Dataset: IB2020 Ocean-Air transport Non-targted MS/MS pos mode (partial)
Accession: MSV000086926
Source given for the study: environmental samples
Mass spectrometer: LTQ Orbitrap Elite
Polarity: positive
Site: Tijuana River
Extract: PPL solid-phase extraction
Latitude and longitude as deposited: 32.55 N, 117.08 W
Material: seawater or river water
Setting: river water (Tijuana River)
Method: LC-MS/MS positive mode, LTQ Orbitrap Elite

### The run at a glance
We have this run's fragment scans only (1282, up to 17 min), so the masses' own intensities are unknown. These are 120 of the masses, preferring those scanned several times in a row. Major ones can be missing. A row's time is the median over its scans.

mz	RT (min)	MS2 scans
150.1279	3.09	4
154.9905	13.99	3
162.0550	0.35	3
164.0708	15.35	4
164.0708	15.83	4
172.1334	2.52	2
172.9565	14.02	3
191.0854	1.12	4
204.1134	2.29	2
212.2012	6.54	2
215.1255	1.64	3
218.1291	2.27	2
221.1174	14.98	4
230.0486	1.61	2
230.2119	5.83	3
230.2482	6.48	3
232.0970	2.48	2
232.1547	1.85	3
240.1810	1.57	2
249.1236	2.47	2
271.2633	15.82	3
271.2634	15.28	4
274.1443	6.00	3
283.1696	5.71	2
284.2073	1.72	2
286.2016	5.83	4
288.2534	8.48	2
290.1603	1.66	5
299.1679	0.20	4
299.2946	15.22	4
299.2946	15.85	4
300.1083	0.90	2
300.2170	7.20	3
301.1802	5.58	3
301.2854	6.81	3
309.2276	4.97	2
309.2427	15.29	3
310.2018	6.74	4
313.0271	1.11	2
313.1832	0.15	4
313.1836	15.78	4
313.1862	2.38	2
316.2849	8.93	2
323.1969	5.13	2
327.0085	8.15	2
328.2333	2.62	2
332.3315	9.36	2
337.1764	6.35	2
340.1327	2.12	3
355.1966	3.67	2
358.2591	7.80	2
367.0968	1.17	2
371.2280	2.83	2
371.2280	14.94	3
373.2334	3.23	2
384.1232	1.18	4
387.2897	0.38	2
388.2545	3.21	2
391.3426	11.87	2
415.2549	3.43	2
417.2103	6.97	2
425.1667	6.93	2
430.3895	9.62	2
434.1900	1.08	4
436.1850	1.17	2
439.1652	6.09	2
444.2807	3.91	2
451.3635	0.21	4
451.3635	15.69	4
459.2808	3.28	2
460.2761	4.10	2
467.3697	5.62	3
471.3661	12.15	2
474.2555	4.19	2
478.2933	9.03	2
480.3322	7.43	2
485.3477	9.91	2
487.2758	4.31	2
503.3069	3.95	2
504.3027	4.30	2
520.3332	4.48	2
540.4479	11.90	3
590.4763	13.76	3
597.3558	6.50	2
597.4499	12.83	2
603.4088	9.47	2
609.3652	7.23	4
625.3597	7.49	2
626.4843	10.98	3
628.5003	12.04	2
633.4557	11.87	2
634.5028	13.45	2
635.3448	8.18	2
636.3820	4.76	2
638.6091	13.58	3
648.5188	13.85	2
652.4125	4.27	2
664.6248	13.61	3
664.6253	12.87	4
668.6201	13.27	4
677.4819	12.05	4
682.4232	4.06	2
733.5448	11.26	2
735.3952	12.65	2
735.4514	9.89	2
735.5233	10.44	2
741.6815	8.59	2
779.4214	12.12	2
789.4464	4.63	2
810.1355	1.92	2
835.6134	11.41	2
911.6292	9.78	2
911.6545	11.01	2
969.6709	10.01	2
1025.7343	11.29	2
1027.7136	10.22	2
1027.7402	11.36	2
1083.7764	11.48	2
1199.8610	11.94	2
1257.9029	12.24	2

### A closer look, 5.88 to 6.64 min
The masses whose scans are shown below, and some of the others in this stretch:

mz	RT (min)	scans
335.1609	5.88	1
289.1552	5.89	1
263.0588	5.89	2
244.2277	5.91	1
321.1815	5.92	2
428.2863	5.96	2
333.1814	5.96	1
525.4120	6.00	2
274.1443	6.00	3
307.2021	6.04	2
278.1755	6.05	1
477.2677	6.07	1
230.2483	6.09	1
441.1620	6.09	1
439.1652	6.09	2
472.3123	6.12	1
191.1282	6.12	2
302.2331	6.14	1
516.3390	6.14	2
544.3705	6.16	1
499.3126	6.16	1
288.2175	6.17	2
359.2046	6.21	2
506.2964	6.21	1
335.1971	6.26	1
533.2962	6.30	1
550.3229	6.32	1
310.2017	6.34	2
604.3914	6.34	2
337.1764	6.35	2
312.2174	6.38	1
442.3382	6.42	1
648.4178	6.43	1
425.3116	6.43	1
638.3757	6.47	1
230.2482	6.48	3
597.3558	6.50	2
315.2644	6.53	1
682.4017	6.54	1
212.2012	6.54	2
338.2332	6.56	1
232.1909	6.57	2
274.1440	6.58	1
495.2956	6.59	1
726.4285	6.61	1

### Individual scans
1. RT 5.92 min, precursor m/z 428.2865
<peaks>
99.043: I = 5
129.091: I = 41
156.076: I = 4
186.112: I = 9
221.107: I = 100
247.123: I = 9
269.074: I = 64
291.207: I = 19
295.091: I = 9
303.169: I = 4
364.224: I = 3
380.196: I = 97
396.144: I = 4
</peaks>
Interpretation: The ion is C19H42NO9+. A better scan would help confirm this.

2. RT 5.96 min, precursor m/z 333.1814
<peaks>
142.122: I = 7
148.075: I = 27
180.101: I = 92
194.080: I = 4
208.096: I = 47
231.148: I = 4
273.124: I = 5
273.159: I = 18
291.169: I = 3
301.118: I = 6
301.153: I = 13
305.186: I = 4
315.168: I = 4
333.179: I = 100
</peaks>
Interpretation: The ion is C18H25N2O4+. Confidence 0.98.
Annotated peaks: 142.122: C8H16NO+; 148.075: C9H10NO+; 180.101: C10H14NO2+; 194.080: C10H12NO3+; 208.096: C11H14NO3+; 231.148: C14H19N2O+; 273.159: C16H21N2O2+ (C2H4O2 lost); 301.153: C17H21N2O3+ (CH4O lost); 305.186: C17H25N2O3+ (CO lost); 315.168: C18H23N2O3+ (H2O lost); 333.179: C18H25N2O4+ precursor

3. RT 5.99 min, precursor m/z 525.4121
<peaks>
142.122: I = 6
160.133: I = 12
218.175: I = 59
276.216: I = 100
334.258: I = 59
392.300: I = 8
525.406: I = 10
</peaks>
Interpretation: Likely formula C26H56N2O8 ([M+H]+, ion C26H57N2O8+). Confidence 0.79.
Structure candidates for C26H56N2O8 [M+H]+, most likely first: 0.48 CC(O)COC(C)CN(CCN(CC(C)OCC(C)O)CC(C)OCC(C)O)CC(C)OCC(C)O; 0.04 CC(CO)OCC(C)N(CCN(CC(C)OC(C)CO)C(C)COC(C)CO)CC(C)OC(C)CO; 0.48 something else
Annotated peaks: 142.122: C8H16NO+; 160.133: C8H18NO2+; 218.175: C11H24NO3+; 276.216: C14H30NO4+; 334.258: C17H36NO5+; 392.300: C20H42NO6+; 525.406: C26H57N2O8+ precursor

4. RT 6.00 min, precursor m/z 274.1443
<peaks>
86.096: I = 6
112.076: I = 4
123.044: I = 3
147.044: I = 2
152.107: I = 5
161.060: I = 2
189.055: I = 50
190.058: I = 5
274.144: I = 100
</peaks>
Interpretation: [M+H]+ of C16H19NO3; best candidate, uncertain: O=C(C=CC=Cc1ccc(O)c(O)c1)N1CCCCC1. Confidence 0.66.
Structure candidates for C16H19NO3 [M+H]+, most likely first: 0.66 O=C(C=CC=Cc1ccc(O)c(O)c1)N1CCCCC1; 0.34 something else
Annotated peaks: 86.096: C5H12N+; 112.076: C6H10NO+; 123.044: C7H7O2+; 152.107: C9H14NO+; 161.060: C10H9O2+; 189.055: C11H9O3+ (C5H11N lost); 274.144: C16H20NO3+ precursor

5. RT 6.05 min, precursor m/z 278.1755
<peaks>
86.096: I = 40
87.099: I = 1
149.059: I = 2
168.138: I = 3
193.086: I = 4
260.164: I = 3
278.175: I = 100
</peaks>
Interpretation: [M+H]+ of C16H23NO3, probably O=C(CCCCc1ccc(O)c(O)c1)N1CCCCC1. Confidence 0.80. Class: Piperidines.
Structure candidates for C16H23NO3 [M+H]+, most likely first: 0.80 O=C(CCCCc1ccc(O)c(O)c1)N1CCCCC1; 0.20 something else
Annotated peaks: 86.096: C5H12N+ from *N1CCCCC1; 149.059: C9H9O2+; 168.138: C10H18NO+ from *CCCCC(=O)N1CCCCC1; 193.086: C11H13O3+ from *C(=O)CCCCc1ccc(O)c(O)c1; 260.164: C16H22NO2+ (H2O lost); 278.175: C16H24NO3+ precursor

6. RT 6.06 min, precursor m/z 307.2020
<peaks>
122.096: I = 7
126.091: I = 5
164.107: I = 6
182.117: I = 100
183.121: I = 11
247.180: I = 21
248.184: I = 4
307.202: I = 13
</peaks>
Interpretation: Likely formula C17H26N2O3 ([M+H]+, ion C17H27N2O3+). Confidence 0.81.
Annotated peaks: 122.096: C8H12N+; 126.091: C7H12NO+; 164.107: C10H14NO+; 182.117: C10H16NO2+; 247.180: C15H23N2O+ (C2H4O2 lost); 307.202: C17H27N2O3+ precursor

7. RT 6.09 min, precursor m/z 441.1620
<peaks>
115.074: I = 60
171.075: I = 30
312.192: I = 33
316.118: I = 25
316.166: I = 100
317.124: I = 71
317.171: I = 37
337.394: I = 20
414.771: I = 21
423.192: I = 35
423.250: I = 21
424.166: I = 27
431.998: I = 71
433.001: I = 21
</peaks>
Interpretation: Tentative composition C22H24ClN6O2+. What was isolated is the M+2 isotope of that ion.

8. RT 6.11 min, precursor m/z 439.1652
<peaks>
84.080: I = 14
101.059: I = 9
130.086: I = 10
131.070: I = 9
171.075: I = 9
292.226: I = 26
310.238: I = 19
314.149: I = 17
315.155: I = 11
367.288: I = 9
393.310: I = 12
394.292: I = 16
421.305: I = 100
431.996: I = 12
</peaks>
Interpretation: The ion is C22H24ClN6O2+. A better scan would help confirm this.

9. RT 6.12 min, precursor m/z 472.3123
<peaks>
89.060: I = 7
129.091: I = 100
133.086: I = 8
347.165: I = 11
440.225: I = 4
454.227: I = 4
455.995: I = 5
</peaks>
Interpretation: Tentative composition C21H46NO10+. The call may need more than this one scan. Confidence 0.65.
Structure candidates for C21H42O10 [M+NH4]+, most likely first: 0.26 CCCCOCCOCCOCCOCCOCCOCCOCCOCC(=O)OC; 0.74 something else
Annotated peaks: 89.060: C4H9O2+; 129.091: C7H13O2+; 133.086: C6H13O3+

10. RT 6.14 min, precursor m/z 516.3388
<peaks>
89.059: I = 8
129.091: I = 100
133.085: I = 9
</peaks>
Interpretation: Likely formula C23H46O11 ([M+NH4]+, ion C23H50NO11+). Confidence 0.99.
Annotated peaks: 89.059: C4H9O2+; 129.091: C7H13O2+; 133.085: C6H13O3+

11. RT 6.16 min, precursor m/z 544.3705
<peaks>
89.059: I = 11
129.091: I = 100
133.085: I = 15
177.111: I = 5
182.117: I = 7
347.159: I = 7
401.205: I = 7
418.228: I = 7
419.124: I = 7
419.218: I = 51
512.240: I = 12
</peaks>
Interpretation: Likely formula C25H50O11 ([M+NH4]+, ion C25H54NO11+). A better scan would help confirm this. Confidence 0.83.
Structure candidates for C25H50O11 [M+NH4]+, most likely first: 0.15 O=C(CCCCCCCCO)OCCOCCOCCOCCOCCOCCOCCOCCO (in silico); 0.85 something else
Annotated peaks: 89.059: C4H9O2+; 129.091: C7H13O2+; 133.085: C6H13O3+; 177.111: C8H17O4+; 182.117: C10H16NO2+; 418.228: C16H36NO11+

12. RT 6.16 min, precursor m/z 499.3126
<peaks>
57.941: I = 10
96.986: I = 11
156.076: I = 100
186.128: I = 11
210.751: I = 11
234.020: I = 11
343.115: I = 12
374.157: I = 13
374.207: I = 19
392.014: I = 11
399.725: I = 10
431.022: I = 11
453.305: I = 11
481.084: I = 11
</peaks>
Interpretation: Tentative composition C23H47O11+. A better scan would help confirm this.

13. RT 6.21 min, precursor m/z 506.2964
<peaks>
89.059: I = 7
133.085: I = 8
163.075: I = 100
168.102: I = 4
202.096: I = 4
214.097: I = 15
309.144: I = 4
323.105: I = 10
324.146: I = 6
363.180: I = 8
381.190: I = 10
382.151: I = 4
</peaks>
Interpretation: By mass alone: 133.085 C6H13O3+, 89.059 C4H9O2+.

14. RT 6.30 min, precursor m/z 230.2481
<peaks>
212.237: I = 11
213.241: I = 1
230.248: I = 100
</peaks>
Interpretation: Likely formula C14H31NO ([M+H]+, ion C14H32NO+). Confidence 0.97.
Annotated peaks: 212.237: C14H30N+ (H2O lost); 230.248: C14H32NO+ precursor

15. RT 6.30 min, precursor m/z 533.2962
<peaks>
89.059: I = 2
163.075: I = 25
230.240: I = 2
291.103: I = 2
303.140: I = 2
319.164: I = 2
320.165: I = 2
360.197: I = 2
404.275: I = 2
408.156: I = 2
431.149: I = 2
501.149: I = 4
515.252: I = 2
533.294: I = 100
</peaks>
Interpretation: Tentative composition C26H45O11+. Confidence 0.59.
Structure candidates for C26H44O11 [M+H]+, most likely first: 0.15 CC(=O)c1ccc(OCCOCCOCCOCCOCCOCCOCCOCCOCCO)cc1; 0.85 something else
Annotated peaks: 89.059: C4H9O2+; 163.075: C10H11O2+; 533.294: C26H45O11+ precursor

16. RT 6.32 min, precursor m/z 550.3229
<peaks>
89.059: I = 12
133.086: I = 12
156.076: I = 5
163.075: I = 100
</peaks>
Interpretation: Likely formula C26H44O11 ([M+NH4]+, ion C26H48NO11+). Confidence 0.99.
Structure candidates for C26H44O11 [M+NH4]+, most likely first: 0.21 O=C(Cc1ccccc1)OCCOCCOCCOCCOCCOCCOCCOCCOCCO (in silico); 0.79 something else
Annotated peaks: 89.059: C4H9O2+; 133.086: C6H13O3+; 163.075: C10H11O2+

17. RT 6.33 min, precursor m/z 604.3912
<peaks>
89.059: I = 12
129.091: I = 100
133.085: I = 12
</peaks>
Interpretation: Likely formula C27H54O13 ([M+NH4]+, ion C27H58NO13+). Confidence 0.98.
Structure candidates for C27H54O13 [M+NH4]+, most likely first: 0.23 CCC(C)C(=O)OCCOCCOCCOCCOCCOCCOCCOCCOCCOCCOCCO; 0.06 CC(C)CC(=O)OCCOCCOCCOCCOCCOCCOCCOCCOCCOCCOCCO (in silico); 0.05 CCCCC(=O)OCCOCCOCCOCCOCCOCCOCCOCCOCCOCCOCCO (in silico); 0.66 something else
Annotated peaks: 89.059: C4H9O2+; 129.091: C7H13O2+; 133.085: C6H13O3+

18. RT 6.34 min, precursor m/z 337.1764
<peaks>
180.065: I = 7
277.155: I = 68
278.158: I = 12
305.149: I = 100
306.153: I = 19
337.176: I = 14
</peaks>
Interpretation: Tentative composition C17H25N2O5+. Confidence 0.77.
Annotated peaks: 180.065: C9H10NO3+; 277.155: C15H21N2O3+ (C2H4O2 lost); 305.149: C16H21N2O4+ (CH4O lost); 337.176: C17H25N2O5+ precursor

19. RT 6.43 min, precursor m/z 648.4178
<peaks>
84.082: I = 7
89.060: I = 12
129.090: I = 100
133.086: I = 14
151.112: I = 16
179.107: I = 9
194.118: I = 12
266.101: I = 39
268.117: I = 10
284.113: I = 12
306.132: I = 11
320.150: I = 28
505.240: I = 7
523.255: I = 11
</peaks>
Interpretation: Tentative composition C29H62NO14+. Confidence 0.57.
Annotated peaks: 89.060: C4H9O2+; 129.090: C7H13O2+; 133.086: C6H13O3+; 151.112: C10H15O+; 194.118: C11H16NO2+; 266.101: C13H16NO5+; 268.117: C13H18NO5+; 306.132: C16H20NO5+

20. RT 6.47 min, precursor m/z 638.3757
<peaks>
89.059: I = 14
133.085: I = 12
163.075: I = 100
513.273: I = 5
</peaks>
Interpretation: Likely formula C30H52O13 ([M+NH4]+, ion C30H56NO13+). Confidence 0.99.
Structure candidates for C30H52O13 [M+NH4]+, most likely first: 0.18 O=C(Cc1ccccc1)OCCOCCOCCOCCOCCOCCOCCOCCOCCOCCOCCO (in silico); 0.82 something else
Annotated peaks: 89.059: C4H9O2+; 133.085: C6H13O3+; 163.075: C10H11O2+

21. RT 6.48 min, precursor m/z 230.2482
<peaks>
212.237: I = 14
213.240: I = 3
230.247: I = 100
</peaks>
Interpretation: Likely formula C14H31NO ([M+H]+, ion C14H32NO+). Confidence 0.97.
Annotated peaks: 212.237: C14H30N+ (H2O lost); 230.247: C14H32NO+ precursor

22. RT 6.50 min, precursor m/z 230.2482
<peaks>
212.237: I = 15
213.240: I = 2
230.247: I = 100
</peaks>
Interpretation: Likely formula C14H31NO ([M+H]+, ion C14H32NO+). Confidence 0.97.
Annotated peaks: 212.237: C14H30N+ (H2O lost); 230.247: C14H32NO+ precursor

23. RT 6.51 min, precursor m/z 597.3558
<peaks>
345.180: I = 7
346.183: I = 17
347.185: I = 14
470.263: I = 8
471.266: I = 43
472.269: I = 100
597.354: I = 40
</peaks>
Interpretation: Likely formula C33H46N4O6 ([M+H]+, ion C33H47N4O6+). What was isolated is the M+2 isotope of that ion. Confidence 0.73.

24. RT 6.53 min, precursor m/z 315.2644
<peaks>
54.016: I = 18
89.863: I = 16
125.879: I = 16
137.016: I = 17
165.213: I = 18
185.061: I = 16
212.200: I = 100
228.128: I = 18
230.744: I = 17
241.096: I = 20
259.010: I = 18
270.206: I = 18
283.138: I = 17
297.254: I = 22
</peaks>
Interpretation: Tentative composition C17H35N2O3+.

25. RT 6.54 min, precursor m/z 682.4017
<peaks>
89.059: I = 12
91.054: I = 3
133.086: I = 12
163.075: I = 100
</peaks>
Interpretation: Tentative composition C32H60NO14+. A better scan would help confirm this. Confidence 0.71.
Annotated peaks: 89.059: C4H9O2+; 133.086: C6H13O3+; 163.075: C10H11O2+

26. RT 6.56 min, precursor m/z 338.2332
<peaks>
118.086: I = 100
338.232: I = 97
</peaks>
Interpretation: Likely formula C19H31NO4 ([M+H]+, ion C19H32NO4+). A better scan would help confirm this. Confidence 0.86.
Structure candidates for C19H31NO4 [M+H]+, most likely first: 0.12 C=C1CCCC2(C)CC3OC(=O)C(CNC(C)(CO)CO)C3CC12; 0.11 C=C1CCCC2(C)CC3OC(=O)C(CN(CCO)CCO)C3CC12 (in silico); 0.77 something else
Annotated peaks: 118.086: C5H12NO2+; 338.232: C19H32NO4+ precursor

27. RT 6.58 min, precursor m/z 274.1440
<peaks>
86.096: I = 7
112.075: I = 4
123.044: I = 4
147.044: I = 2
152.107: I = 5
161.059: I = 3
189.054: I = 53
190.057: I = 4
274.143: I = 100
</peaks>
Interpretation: [M+H]+ of C16H19NO3; best candidate, uncertain: O=C(C=CC=Cc1ccc(O)c(O)c1)N1CCCCC1. Confidence 0.66.
Structure candidates for C16H19NO3 [M+H]+, most likely first: 0.66 O=C(C=CC=Cc1ccc(O)c(O)c1)N1CCCCC1; 0.34 something else
Annotated peaks: 86.096: C5H12N+; 112.075: C6H10NO+; 123.044: C7H7O2+; 152.107: C9H14NO+; 161.059: C10H9O2+; 189.054: C11H9O3+ (C5H11N lost); 274.143: C16H20NO3+ precursor

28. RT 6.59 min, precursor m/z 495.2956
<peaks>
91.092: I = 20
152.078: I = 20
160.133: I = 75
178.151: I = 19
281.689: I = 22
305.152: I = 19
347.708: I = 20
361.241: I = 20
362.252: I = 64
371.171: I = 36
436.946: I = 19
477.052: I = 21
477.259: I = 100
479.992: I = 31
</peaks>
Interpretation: Tentative composition C27H43O8+. A better scan would help confirm this.

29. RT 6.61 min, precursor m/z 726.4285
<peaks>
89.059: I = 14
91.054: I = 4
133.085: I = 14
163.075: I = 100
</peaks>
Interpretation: Tentative composition C32H65NNaO15+. Another ion of the same compound would help confirm this. Confidence 0.63.
Annotated peaks: 89.059: C4H9O2+; 133.085: C6H13O3+; 163.075: C10H11O2+

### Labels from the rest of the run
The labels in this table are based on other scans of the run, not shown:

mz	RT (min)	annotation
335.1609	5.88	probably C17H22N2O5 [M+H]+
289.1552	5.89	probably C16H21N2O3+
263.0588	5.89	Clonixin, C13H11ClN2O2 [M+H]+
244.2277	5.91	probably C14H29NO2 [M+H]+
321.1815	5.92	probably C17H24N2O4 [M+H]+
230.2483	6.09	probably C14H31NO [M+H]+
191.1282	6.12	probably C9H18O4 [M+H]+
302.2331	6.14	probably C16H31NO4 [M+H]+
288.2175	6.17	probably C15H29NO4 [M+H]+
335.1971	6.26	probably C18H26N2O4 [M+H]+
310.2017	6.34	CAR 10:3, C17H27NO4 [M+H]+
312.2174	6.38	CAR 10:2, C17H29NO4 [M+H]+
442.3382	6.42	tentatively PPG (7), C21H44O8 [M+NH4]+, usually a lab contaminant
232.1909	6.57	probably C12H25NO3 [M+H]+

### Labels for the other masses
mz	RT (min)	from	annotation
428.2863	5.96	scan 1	probably C19H42NO9+
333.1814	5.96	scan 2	C18H25N2O4+
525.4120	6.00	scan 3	probably C26H56N2O8 [M+H]+
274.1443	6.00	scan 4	tentatively O=C(C=CC=Cc1ccc(O)c(O)c1)N1CCCCC1, C16H19NO3 [M+H]+
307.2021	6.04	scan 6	probably C17H26N2O3 [M+H]+
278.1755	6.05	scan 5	likely O=C(CCCCc1ccc(O)c(O)c1)N1CCCCC1, C16H23NO3 [M+H]+
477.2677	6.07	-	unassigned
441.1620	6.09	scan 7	perhaps an isotope peak of C22H24ClN6O2+
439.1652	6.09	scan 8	probably C22H24ClN6O2+
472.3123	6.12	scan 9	tentatively C21H46NO10+
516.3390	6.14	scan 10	probably C23H46O11 [M+NH4]+
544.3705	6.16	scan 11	probably C25H50O11 [M+NH4]+
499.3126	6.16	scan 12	tentatively C23H47O11+
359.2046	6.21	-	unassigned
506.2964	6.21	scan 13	unassigned
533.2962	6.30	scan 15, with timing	probably [M+H]+ of the molecule that gives 550.3229 (C26H44O11)
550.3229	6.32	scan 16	probably C26H44O11 [M+NH4]+
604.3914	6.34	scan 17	probably C27H54O13 [M+NH4]+
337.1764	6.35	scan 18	tentatively C17H25N2O5+
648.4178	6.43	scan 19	tentatively C29H62NO14+
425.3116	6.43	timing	probably [M+H]+ of the molecule that gives 442.3382 (tentatively PPG (7)), usually a lab contaminant
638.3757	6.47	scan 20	probably C30H52O13 [M+NH4]+
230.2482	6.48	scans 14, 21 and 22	probably C14H31NO [M+H]+
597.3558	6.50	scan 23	perhaps an isotope peak of C33H47N4O6+
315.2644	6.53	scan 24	tentatively C17H35N2O3+
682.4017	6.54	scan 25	tentatively C32H60NO14+
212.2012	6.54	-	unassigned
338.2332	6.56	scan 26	probably C19H31NO4 [M+H]+
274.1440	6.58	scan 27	tentatively O=C(C=CC=Cc1ccc(O)c(O)c1)N1CCCCC1, C16H19NO3 [M+H]+
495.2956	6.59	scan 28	tentatively C27H43O8+
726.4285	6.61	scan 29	tentatively C32H65NNaO15+

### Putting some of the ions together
- At 6.32 min, 2 masses probably come from one molecule, C26H44O11: 550.3229 [M+NH4]+ and 533.2962 [M+H]+.
- At 6.42 min, 2 masses probably come from one molecule, tentatively PPG (7) (C21H44O8), usually a lab contaminant: 442.3382 [M+NH4]+ and 425.3116 [M+H]+.